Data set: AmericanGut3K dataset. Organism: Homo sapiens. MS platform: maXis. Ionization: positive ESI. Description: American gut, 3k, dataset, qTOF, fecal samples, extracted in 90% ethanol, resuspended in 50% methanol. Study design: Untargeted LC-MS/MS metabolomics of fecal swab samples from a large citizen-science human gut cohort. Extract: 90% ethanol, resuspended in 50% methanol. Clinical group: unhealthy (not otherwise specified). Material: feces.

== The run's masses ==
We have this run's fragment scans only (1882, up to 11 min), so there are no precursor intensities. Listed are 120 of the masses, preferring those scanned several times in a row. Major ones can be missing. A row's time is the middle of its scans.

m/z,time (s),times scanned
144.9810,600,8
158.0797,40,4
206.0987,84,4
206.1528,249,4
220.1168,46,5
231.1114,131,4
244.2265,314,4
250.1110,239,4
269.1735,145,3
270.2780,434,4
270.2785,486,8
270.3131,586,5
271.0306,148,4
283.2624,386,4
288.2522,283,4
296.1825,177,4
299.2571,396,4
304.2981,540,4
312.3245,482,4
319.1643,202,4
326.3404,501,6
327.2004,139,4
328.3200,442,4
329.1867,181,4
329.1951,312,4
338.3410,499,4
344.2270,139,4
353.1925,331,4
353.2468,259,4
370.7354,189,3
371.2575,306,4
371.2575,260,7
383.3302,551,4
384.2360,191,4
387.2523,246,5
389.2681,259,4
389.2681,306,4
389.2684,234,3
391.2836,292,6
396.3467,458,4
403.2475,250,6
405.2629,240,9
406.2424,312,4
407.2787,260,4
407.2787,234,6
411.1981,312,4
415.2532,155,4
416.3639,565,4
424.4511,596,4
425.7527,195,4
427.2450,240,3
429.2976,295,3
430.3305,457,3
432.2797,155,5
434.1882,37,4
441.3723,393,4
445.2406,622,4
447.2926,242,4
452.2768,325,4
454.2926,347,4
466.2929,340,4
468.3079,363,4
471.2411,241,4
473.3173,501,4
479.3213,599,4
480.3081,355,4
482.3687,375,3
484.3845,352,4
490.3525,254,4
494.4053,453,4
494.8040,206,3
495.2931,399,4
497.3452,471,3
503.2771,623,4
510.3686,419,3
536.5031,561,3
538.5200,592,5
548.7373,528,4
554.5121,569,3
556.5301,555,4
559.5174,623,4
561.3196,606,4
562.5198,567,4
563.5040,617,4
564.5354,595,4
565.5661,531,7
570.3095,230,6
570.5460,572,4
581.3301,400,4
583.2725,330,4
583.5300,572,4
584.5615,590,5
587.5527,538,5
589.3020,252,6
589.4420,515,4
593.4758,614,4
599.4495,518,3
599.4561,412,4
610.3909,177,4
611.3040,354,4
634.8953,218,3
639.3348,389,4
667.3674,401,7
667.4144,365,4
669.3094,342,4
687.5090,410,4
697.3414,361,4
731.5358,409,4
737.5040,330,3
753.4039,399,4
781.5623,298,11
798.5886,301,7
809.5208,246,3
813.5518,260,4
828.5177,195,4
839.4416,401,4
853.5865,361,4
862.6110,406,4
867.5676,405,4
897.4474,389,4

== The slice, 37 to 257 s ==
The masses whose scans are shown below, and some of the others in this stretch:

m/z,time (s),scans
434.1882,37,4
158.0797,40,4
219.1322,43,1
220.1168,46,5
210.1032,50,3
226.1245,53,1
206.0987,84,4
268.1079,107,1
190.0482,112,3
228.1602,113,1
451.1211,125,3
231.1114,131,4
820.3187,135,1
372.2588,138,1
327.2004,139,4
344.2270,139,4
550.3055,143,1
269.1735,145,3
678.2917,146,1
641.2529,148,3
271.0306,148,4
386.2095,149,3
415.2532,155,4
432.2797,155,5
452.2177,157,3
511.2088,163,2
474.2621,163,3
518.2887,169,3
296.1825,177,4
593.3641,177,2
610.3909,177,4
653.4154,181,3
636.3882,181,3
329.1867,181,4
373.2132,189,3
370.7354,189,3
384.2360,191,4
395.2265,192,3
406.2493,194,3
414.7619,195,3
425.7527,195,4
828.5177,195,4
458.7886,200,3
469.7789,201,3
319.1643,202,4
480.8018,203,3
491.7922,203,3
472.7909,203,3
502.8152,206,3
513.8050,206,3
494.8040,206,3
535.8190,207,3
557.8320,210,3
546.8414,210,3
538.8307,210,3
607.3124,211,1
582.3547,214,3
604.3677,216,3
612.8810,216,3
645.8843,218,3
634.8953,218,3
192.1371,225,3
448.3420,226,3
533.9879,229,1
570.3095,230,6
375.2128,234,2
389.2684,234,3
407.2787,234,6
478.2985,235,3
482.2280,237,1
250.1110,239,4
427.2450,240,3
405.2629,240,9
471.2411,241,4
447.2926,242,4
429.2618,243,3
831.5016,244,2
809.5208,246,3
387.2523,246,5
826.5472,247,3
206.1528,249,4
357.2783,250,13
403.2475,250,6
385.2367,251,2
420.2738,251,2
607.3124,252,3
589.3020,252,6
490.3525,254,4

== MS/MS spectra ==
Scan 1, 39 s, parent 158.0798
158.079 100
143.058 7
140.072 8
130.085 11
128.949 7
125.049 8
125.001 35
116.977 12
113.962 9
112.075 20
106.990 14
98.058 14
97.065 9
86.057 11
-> Ion formula C7H12NO3+; adduct and structure open. A better scan would help confirm this.

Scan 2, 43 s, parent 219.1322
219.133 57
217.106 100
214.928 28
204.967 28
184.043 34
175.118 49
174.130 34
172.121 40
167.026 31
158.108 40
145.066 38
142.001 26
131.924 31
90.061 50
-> Best ion formula, uncertain: C9H19N2O4+. A better scan would help confirm this.

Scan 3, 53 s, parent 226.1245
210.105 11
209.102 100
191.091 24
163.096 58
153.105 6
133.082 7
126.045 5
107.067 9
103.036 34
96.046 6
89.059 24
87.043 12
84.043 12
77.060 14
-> Unassigned.

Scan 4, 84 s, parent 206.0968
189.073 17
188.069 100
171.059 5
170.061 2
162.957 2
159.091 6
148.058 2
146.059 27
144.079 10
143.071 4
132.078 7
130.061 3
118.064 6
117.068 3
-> Low-mass fragments fit 144.079 C10H10N+.

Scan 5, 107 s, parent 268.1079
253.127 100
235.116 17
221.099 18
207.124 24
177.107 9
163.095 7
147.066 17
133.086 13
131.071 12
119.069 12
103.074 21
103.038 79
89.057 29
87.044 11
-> Low-mass fragments fit 87.044 C4H7O2+.

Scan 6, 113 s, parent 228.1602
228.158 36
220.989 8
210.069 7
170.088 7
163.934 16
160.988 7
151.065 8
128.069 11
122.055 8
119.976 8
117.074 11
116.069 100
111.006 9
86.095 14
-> Best ion formula, uncertain: C12H22NO3+.
Peak assignments:
- m/z 86.095 C5H12N+
- m/z 111.006 C5H3O3+
- m/z 116.069 C5H10NO2+
- m/z 128.069 C6H10NO2+
- m/z 228.158 C12H22NO3+ precursor

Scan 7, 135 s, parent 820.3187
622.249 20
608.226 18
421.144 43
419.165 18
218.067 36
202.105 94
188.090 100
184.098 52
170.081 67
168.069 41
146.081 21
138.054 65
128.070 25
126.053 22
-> Low-mass fragments fit 170.081 C8H12NO3+, 146.081 C6H12NO3+, 138.054 C7H8NO2+, 128.070 C6H10NO2+.

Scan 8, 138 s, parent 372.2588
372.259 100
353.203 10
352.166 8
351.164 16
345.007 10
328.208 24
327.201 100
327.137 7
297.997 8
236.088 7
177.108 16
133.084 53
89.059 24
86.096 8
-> Low-mass fragments fit 89.059 C4H9O2+, 86.096 C5H12N+.

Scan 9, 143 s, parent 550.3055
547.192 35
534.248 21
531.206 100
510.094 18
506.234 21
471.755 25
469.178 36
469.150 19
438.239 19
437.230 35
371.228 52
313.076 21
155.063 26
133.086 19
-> Best ion formula, uncertain: C22H48NO14+. A better scan would help confirm this. Some main peaks are unassigned, so the spectrum may be mixed.

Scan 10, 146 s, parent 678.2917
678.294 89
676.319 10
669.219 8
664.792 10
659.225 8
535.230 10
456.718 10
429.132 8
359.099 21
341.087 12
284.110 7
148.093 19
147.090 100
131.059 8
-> Low-mass fragments fit 147.090 C9H11N2+, 131.059 C8H7N2+.

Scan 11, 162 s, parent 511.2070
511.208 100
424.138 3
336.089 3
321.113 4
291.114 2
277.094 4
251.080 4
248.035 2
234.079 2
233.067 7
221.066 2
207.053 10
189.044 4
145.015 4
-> Unassigned.

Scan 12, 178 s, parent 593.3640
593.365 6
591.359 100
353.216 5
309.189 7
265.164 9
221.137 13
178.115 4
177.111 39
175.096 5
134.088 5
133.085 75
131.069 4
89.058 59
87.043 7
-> Low-mass fragments fit 89.058 C4H9O2+, 87.043 C4H7O2+.

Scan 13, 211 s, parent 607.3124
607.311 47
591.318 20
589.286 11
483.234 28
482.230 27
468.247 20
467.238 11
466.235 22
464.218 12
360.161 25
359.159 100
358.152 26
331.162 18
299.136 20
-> Best ion formula, uncertain: C33H43N4O7+.
Peak assignments:
- m/z 299.136 C17H19N2O3+
- m/z 331.162 C18H23N2O4+
- m/z 358.152 C22H20N3O2+
- m/z 464.218 C31H30NO3+
- m/z 466.235 C31H32NO3+
- m/z 467.238 C28H35O6+
- m/z 482.230 C31H32NO4+
- m/z 483.234 C28H35O7+
- m/z 607.311 C33H43N4O7+ precursor

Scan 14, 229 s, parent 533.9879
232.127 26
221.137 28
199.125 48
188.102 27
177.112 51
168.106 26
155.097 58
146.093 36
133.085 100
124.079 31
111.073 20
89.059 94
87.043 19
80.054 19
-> Low-mass fragments fit 89.059 C4H9O2+, 87.043 C4H7O2+.

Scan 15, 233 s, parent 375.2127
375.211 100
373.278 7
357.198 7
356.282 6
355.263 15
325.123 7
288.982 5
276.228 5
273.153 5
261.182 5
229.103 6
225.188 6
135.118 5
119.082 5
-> Best ion formula, uncertain: C20H32NaO5+.

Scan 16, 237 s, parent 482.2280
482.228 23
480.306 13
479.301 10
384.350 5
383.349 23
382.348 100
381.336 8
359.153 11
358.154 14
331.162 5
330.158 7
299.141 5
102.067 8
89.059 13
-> Best ion formula, uncertain: C26H32N3O6+. A better scan would help confirm this. Some main peaks are unassigned, so the spectrum may be mixed.

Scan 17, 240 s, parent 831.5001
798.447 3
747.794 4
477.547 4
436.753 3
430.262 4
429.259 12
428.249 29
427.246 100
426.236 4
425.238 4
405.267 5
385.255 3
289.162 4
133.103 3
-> Best ion formula, uncertain: C48H72NaO10+. A better scan would help confirm this.
Peak assignments:
- m/z 427.246 C26H35O5+

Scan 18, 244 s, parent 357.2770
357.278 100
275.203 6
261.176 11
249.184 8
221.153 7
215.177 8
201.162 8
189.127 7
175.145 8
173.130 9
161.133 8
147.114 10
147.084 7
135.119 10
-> Ion formula C24H37O2+; adduct and structure open.

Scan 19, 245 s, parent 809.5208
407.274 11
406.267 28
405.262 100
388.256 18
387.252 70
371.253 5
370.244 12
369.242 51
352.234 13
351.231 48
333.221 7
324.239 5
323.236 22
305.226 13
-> Ion formula C48H73O10+; adduct and structure open.
Peak assignments:
- m/z 305.226 C23H29+
- m/z 323.236 C23H31O+
- m/z 333.221 C24H29O+
- m/z 351.231 C24H31O2+
- m/z 369.242 C24H33O3+
- m/z 371.253 C24H35O3+
- m/z 387.252 C24H35O4+
- m/z 405.262 C24H37O5+
- m/z 407.274 C24H39O5+

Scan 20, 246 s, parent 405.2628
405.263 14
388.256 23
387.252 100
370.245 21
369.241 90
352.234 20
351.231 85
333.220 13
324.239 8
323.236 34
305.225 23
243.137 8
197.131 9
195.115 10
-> [M+H]+ of 3a-7,12-diketo-cholanic-acid (C24H36O5); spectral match. CC(CCC(=O)O)C1CCC2C3C(=O)CC4CC(O)CCC4(C)C3CC(=O)C12C.
Peak assignments:
- m/z 195.115 C15H15+
- m/z 197.131 C15H17+
- m/z 243.137 C16H19O2+
- m/z 305.225 C23H29+
- m/z 323.236 C23H31O+
- m/z 333.220 C24H29O+
- m/z 351.231 C24H31O2+ (loss of 3 H2O)
- m/z 369.241 C24H33O3+ (loss of 2 H2O)
- m/z 387.252 C24H35O4+ (loss of H2O)
- m/z 405.263 C24H37O5+ precursor

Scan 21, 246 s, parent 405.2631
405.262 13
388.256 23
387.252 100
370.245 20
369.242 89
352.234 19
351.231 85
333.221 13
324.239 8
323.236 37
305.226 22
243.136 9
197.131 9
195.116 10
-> 3a-7,12-diketo-cholanic-acid, C24H36O5, [M+H]+, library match (level 2). SMILES CC(CCC(=O)O)C1CCC2C3C(=O)CC4CC(O)CCC4(C)C3CC(=O)C12C.
Peak assignments:
- m/z 195.116 C15H15+
- m/z 197.131 C15H17+
- m/z 243.136 C16H19O2+
- m/z 305.226 C23H29+
- m/z 323.236 C23H31O+
- m/z 333.221 C24H29O+
- m/z 351.231 C24H31O2+ (loss of 3 H2O)
- m/z 369.242 C24H33O3+ (loss of 2 H2O)
- m/z 387.252 C24H35O4+ (loss of H2O)
- m/z 405.262 C24H37O5+ precursor

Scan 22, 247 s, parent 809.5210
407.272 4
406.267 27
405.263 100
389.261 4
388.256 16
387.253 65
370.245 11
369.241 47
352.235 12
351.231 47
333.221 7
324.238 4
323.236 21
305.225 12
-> Ion formula C48H73O10+; adduct and structure open.
Peak assignments:
- m/z 305.225 C23H29+
- m/z 323.236 C23H31O+
- m/z 351.231 C24H31O2+
- m/z 369.241 C24H33O3+
- m/z 405.263 C24H37O5+

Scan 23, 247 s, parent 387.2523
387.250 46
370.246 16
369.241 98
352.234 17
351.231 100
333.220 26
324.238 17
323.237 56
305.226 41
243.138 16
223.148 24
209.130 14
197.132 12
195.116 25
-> Ion formula C24H35O4+; adduct and structure open.
Peak assignments:
- m/z 195.116 C15H15+
- m/z 197.132 C15H17+
- m/z 209.130 C16H17+
- m/z 223.148 C17H19+
- m/z 305.226 C23H29+
- m/z 333.220 C24H29O+ (loss of 3 H2O)
- m/z 351.231 C24H31O2+ (loss of 2 H2O)
- m/z 369.241 C24H33O3+ (loss of H2O)
- m/z 387.250 C24H35O4+ precursor

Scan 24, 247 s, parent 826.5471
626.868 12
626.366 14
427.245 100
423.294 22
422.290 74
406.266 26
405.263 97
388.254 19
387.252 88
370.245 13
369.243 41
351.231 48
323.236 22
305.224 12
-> [2M+NH4]+ of C24H36O5; a weak lead is 3a-7,12-diketo-cholanic-acid, CC(CCC(=O)O)C1CCC2C3C(=O)CC4CC(O)CCC4(C)C3CC(=O)C12C or something close to it. This ion alone may not settle the call.
Peak assignments:
- m/z 305.224 C23H29+
- m/z 323.236 C23H31O+
- m/z 351.231 C24H31O2+
- m/z 369.243 C27H31N+•
- m/z 405.263 C27H35NO2+•
- m/z 422.290 C24H40NO5+
- m/z 427.245 C26H35O5+
- m/z 626.366 C36H52NO8+

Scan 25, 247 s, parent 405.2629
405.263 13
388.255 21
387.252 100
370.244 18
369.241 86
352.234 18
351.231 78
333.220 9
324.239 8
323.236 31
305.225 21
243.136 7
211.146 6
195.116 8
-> C24H36O5, seen as [M+H]+. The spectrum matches 3a-7,12-diketo-cholanic-acid, CC(CCC(=O)O)C1CCC2C3C(=O)CC4CC(O)CCC4(C)C3CC(=O)C12C (MSI level 2).
Peak assignments:
- m/z 195.116 C15H15+
- m/z 211.146 C16H19+
- m/z 243.136 C16H19O2+
- m/z 305.225 C23H29+
- m/z 323.236 C23H31O+
- m/z 333.220 C24H29O+
- m/z 351.231 C24H31O2+ (loss of 3 H2O)
- m/z 369.241 C24H33O3+ (loss of 2 H2O)
- m/z 387.252 C24H35O4+ (loss of H2O)
- m/z 405.263 C24H37O5+ precursor

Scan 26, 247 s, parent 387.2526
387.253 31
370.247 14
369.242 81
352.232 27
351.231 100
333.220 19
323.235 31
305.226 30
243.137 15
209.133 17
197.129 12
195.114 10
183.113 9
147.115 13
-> Comes out with scan 24, and together they fit one molecule, C24H36O5, as [2M+NH4]+ there and [M+H-H2O]+ here. So this ion is probably C24H35O4+.
Peak assignments:
- m/z 147.115 C11H15+
- m/z 195.114 C15H15+
- m/z 243.137 C16H19O2+
- m/z 323.235 C23H31O+ (loss of CH2O2 + H2O)
- m/z 333.220 C24H29O+ (loss of 3 H2O)
- m/z 351.231 C24H31O2+ (loss of 2 H2O)
- m/z 369.242 C24H33O3+ (loss of H2O)
- m/z 387.253 C24H35O4+ precursor

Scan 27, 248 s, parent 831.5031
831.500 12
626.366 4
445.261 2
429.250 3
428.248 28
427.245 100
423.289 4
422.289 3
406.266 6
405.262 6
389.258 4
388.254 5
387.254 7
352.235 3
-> Comes out with scan 20, and the two masses fit one molecule, C24H36O5, as [M+H]+ there and [2M+Na]+ here. That would make the ion C48H72NaO10+.
Peak assignments:
- m/z 405.262 C24H37O5+
- m/z 831.500 C48H72NaO10+ precursor

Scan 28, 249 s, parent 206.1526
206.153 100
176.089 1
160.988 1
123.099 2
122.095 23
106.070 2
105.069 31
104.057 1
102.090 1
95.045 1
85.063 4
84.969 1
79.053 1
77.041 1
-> Ion C13H20NO+, likely [M+H]+ of C13H19NO; structure open.
Candidates for C13H19NO [M+H]+, with the chance of each:
- N-(2-phenylethyl)pentanamide, CCCCC(=O)NCCc1ccccc1 (19%)
- 3-methyl-n-(2-phenylethyl)butanamide, CC(C)CC(=O)NCCc1ccccc1 (19%)
- 2-Methylbutyric acid 2-phenylethylamide, CCC(C)C(=O)NCCc1ccccc1 (3%)
- other (59%)
Peak assignments:
- m/z 79.053 C6H7+
- m/z 85.063 C5H9O+
- m/z 105.069 C8H9+
- m/z 122.095 C8H12N+ (loss of C5H8O)
- m/z 206.153 C13H20NO+ precursor

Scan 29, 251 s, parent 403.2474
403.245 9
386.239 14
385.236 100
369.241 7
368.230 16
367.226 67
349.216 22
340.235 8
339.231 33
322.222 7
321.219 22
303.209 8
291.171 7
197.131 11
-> [M+H]+, C24H34O5, CC(CCC(=O)O)C1CCC2C3C(=O)CC4CC(=O)CCC4(C)C3CC(=O)C12C, Dehydrocholic acid [level 2].
Peak assignments:
- m/z 197.131 C15H17+
- m/z 291.171 C21H23O+
- m/z 303.209 C23H27+
- m/z 321.219 C23H29O+
- m/z 339.231 C23H31O2+ (loss of CH2O2 + H2O)
- m/z 349.216 C24H29O2+ (loss of 3 H2O)
- m/z 367.226 C24H31O3+ (loss of 2 H2O)
- m/z 385.236 C24H33O4+ (loss of H2O)
- m/z 403.245 C24H35O5+ precursor

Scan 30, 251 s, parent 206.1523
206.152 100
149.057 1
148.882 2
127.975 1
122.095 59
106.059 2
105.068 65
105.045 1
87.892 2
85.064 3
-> Ion C13H20NO+, likely [M+H]+ of C13H19NO; structure open.
Candidates for C13H19NO [M+H]+, with the chance of each:
- N-(2-phenylethyl)pentanamide, CCCCC(=O)NCCc1ccccc1 (19%)
- 3-methyl-n-(2-phenylethyl)butanamide, CC(C)CC(=O)NCCc1ccccc1 (19%)
- 2-Methylbutyric acid 2-phenylethylamide, CCC(C)C(=O)NCCc1ccccc1 (3%)
- other (59%)
Peak assignments:
- m/z 85.064 C5H9O+
- m/z 105.068 C8H9+
- m/z 122.095 C8H12N+ (loss of C5H8O)
- m/z 206.152 C13H20NO+ precursor

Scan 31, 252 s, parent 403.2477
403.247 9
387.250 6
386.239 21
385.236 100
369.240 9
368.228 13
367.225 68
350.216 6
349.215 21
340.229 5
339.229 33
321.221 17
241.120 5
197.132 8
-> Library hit: Dehydrocholic acid; C24H34O5; [M+H]+; CC(CCC(=O)O)C1CCC2C3C(=O)CC4CC(=O)CCC4(C)C3CC(=O)C12C.
Peak assignments:
- m/z 197.132 C15H17+
- m/z 241.120 C16H17O2+
- m/z 321.221 C23H29O+
- m/z 339.229 C23H31O2+ (loss of CH2O2 + H2O)
- m/z 349.215 C24H29O2+ (loss of 3 H2O)
- m/z 367.225 C24H31O3+ (loss of 2 H2O)
- m/z 385.236 C24H33O4+ (loss of H2O)
- m/z 403.247 C24H35O5+ precursor

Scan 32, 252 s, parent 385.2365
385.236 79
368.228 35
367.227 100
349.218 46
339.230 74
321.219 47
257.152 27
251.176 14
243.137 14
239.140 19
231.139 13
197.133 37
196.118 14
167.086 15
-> Appears at about the same time as scan 29, and the two masses fit one molecule, C24H34O5, as [M+H]+ there and [M+H-H2O]+ here. So this ion is probably C24H33O4+.

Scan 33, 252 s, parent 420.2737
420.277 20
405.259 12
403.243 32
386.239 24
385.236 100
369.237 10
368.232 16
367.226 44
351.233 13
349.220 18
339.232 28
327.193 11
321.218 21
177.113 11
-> Elutes with scan 29, and together they fit one molecule, C24H34O5, as [M+H]+ there and [M+NH4]+ here. So this ion is probably C24H38NO5+.
Candidates for C24H34O5 [M+NH4]+, with the chance of each:
- CC(CCC(=O)O)C1CCC2C3CC(=O)C4CC(=O)CCC4(C)C3CC(=O)C12C (19%)
- 3,12,15-Trioxo-5beta-cholan-24-oic Acid, CC(CCC(=O)O)C1CC(=O)C2C3CCC4CC(=O)CCC4(C)C3CC(=O)C12C (5%)
- Dehydrocholic acid, CC(CCC(=O)O)C1CCC2C3C(=O)CC4CC(=O)CCC4(C)C3CC(=O)C12C (4%)
- other (72%)
Peak assignments:
- m/z 321.218 C23H29O+
- m/z 327.193 C21H27O3+
- m/z 349.220 C20H31NO4+•
- m/z 367.226 C24H31O3+ (loss of 2 H2O + NH3)
- m/z 385.236 C24H33O4+ (loss of H2O + NH3)
- m/z 403.243 C24H35O5+ (loss of NH3)

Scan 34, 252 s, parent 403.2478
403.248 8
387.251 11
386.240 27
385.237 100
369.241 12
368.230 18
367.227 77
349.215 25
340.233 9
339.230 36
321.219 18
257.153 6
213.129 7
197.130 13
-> Neutral formula C24H34O5 ([M+H]+); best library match Dehydrocholic acid, SMILES CC(CCC(=O)O)C1CCC2C3C(=O)CC4CC(=O)CCC4(C)C3CC(=O)C12C.
Peak assignments:
- m/z 197.130 C15H17+
- m/z 257.153 C17H21O2+
- m/z 321.219 C23H29O+
- m/z 339.230 C23H31O2+ (loss of CH2O2 + H2O)
- m/z 349.215 C24H29O2+ (loss of 3 H2O)
- m/z 385.237 C24H33O4+ (loss of H2O)
- m/z 403.248 C24H35O5+ precursor

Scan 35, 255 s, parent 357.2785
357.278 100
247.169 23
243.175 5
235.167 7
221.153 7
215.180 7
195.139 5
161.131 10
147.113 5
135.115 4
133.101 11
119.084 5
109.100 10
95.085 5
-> Ion formula C24H37O2+; adduct and structure open.
Peak assignments:
- m/z 95.085 C7H11+
- m/z 109.100 C8H13+
- m/z 133.101 C10H13+
- m/z 135.115 C10H15+
- m/z 161.131 C12H17+
- m/z 221.153 C14H21O2+
- m/z 235.167 C15H23O2+
- m/z 247.169 C16H23O2+
- m/z 357.278 C24H37O2+ precursor

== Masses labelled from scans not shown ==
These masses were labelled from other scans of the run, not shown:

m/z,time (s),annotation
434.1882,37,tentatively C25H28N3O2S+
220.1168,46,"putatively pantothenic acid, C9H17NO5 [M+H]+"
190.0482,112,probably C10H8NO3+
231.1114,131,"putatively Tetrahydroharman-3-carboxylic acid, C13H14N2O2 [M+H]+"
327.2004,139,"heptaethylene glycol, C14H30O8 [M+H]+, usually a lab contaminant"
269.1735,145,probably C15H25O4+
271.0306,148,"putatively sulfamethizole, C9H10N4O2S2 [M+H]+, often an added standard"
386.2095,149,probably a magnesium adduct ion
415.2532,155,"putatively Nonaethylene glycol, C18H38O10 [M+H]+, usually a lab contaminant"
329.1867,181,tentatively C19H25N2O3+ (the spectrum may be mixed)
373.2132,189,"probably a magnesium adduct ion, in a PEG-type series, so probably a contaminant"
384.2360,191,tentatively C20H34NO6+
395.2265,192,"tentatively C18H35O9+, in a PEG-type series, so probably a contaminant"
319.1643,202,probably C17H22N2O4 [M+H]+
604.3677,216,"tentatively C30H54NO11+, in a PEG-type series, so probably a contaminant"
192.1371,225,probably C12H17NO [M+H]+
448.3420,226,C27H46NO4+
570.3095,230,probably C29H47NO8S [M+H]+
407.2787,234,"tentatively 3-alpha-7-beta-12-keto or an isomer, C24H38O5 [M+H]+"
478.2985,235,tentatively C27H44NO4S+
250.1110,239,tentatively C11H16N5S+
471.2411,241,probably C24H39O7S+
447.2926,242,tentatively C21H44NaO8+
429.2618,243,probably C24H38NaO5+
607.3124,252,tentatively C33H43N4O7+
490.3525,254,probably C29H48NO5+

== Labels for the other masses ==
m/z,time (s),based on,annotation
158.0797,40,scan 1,probably C7H12NO3+
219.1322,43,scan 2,tentatively C9H19N2O4+
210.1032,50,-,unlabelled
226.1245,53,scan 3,unlabelled
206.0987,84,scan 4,unlabelled
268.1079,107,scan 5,unlabelled
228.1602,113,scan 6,tentatively C12H22NO3+
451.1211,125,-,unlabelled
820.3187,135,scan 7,unlabelled
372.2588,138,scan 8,unlabelled
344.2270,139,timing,"probably [M+NH4]+ of the molecule that gives 327.2004 (heptaethylene glycol), usually a lab contaminant"
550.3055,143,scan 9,tentatively C22H48NO14+ (the spectrum may be mixed)
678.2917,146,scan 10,unlabelled
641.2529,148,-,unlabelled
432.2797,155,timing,"probably [M+NH4]+ of the molecule that gives 415.2532 (putatively Nonaethylene glycol), usually a lab contaminant"
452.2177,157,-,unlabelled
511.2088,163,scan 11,unlabelled
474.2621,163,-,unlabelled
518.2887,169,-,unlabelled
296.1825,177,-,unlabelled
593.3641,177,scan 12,unlabelled
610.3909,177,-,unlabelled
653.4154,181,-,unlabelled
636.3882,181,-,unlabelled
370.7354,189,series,"likely a PEG-type polymer or detergent, in a series with steps of C2H4O"
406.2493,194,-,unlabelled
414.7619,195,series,"likely a PEG-type polymer or detergent, in a series with steps of C2H4O"
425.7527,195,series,"likely a PEG-type polymer or detergent, in a series with steps of C2H4O"
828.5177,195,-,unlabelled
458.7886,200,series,"likely a PEG-type polymer or detergent, in a series with steps of C2H4O"
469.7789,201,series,"likely a PEG-type polymer or detergent, in a series with steps of C2H4O"
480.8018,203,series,"likely a PEG-type polymer or detergent, in a series with steps of C2H4O"
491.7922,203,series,"likely a PEG-type polymer or detergent, in a series with steps of C2H4O"
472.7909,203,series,"likely a PEG-type polymer or detergent, in a series with steps of C2H4O"
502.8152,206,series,"likely a PEG-type polymer or detergent, in a series with steps of C2H4O"
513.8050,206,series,"likely a PEG-type polymer or detergent, in a series with steps of C2H4O"
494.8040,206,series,"likely a PEG-type polymer or detergent, in a series with steps of C2H4O"
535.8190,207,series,"likely a PEG-type polymer or detergent, in a series with steps of C2H4O"
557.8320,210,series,"likely a PEG-type polymer or detergent, in a series with steps of C2H4O"
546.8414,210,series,"likely a PEG-type polymer or detergent, in a series with steps of C2H4O"
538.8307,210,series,"likely a PEG-type polymer or detergent, in a series with steps of C2H4O"
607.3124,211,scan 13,tentatively C33H43N4O7+
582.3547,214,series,"likely a PEG-type polymer or detergent, in a series with steps of C2H4O"
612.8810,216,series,"likely a PEG-type polymer or detergent, in a series with steps of C2H4O"
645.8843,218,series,"likely a PEG-type polymer or detergent, in a series with steps of C2H4O"
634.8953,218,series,"likely a PEG-type polymer or detergent, in a series with steps of C2H4O"
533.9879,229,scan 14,unlabelled
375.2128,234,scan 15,tentatively C20H32NaO5+
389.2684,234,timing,probably [M+H-H2O]+ of the molecule that gives 407.2787 (tentatively 3-alpha-7-beta-12-keto or an isomer)
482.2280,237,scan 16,tentatively C26H32N3O6+ (the spectrum may be mixed)
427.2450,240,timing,"probably [M+Na]+ of the molecule that gives 405.2629 (putatively 3a-7,12-diketo-cholanic-acid)"
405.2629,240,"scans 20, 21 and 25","putatively 3a-7,12-diketo-cholanic-acid, C24H36O5 [M+H]+"
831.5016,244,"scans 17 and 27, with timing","probably [2M+Na]+ of the molecule that gives 405.2629 (putatively 3a-7,12-diketo-cholanic-acid)"
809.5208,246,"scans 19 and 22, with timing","probably [2M+H]+ of the molecule that gives 826.5472 (tentatively 3a-7,12-diketo-cholanic-acid or an isomer)"
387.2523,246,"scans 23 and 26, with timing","probably [M+H-H2O]+ of the molecule that gives 826.5472 (tentatively 3a-7,12-diketo-cholanic-acid or an isomer)"
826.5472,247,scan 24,"tentatively 3a-7,12-diketo-cholanic-acid or an isomer, C24H36O5 [2M+NH4]+"
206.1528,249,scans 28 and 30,probably C13H19NO [M+H]+
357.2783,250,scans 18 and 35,probably C24H37O2+
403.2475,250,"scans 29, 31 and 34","putatively Dehydrocholic acid, C24H34O5 [M+H]+"
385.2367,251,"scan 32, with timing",probably [M+H-H2O]+ of the molecule that gives 403.2475 (putatively Dehydrocholic acid)
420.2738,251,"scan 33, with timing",probably [M+NH4]+ of the molecule that gives 403.2475 (putatively Dehydrocholic acid)
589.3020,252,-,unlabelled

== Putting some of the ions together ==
- At 139 s, 2 masses probably come from one molecule, heptaethylene glycol (C14H30O8), usually a lab contaminant: 327.2004 [M+H]+ and 344.2270 [M+NH4]+.
- At 155 s, 2 masses probably come from one molecule, putatively Nonaethylene glycol (C18H38O10), usually a lab contaminant: 415.2532 [M+H]+ and 432.2797 [M+NH4]+.
- At 234 s, 2 masses probably come from one molecule, tentatively 3-alpha-7-beta-12-keto or an isomer (C24H38O5): 407.2787 [M+H]+ and 389.2684 [M+H-H2O]+.
- At 240 s, 3 masses probably come from one molecule, putatively 3a-7,12-diketo-cholanic-acid (C24H36O5): 405.2629 [M+H]+, 427.2450 [M+Na]+ and 831.5016 [2M+Na]+.
- At 247 s, 3 masses probably come from one molecule, tentatively 3a-7,12-diketo-cholanic-acid or an isomer (C24H36O5): 826.5472 [2M+NH4]+, 387.2523 [M+H-H2O]+ and 809.5208 [2M+H]+.
- At 250 s, 3 masses probably come from one molecule, putatively Dehydrocholic acid (C24H34O5): 403.2475 [M+H]+, 420.2738 [M+NH4]+ and 385.2367 [M+H-H2O]+.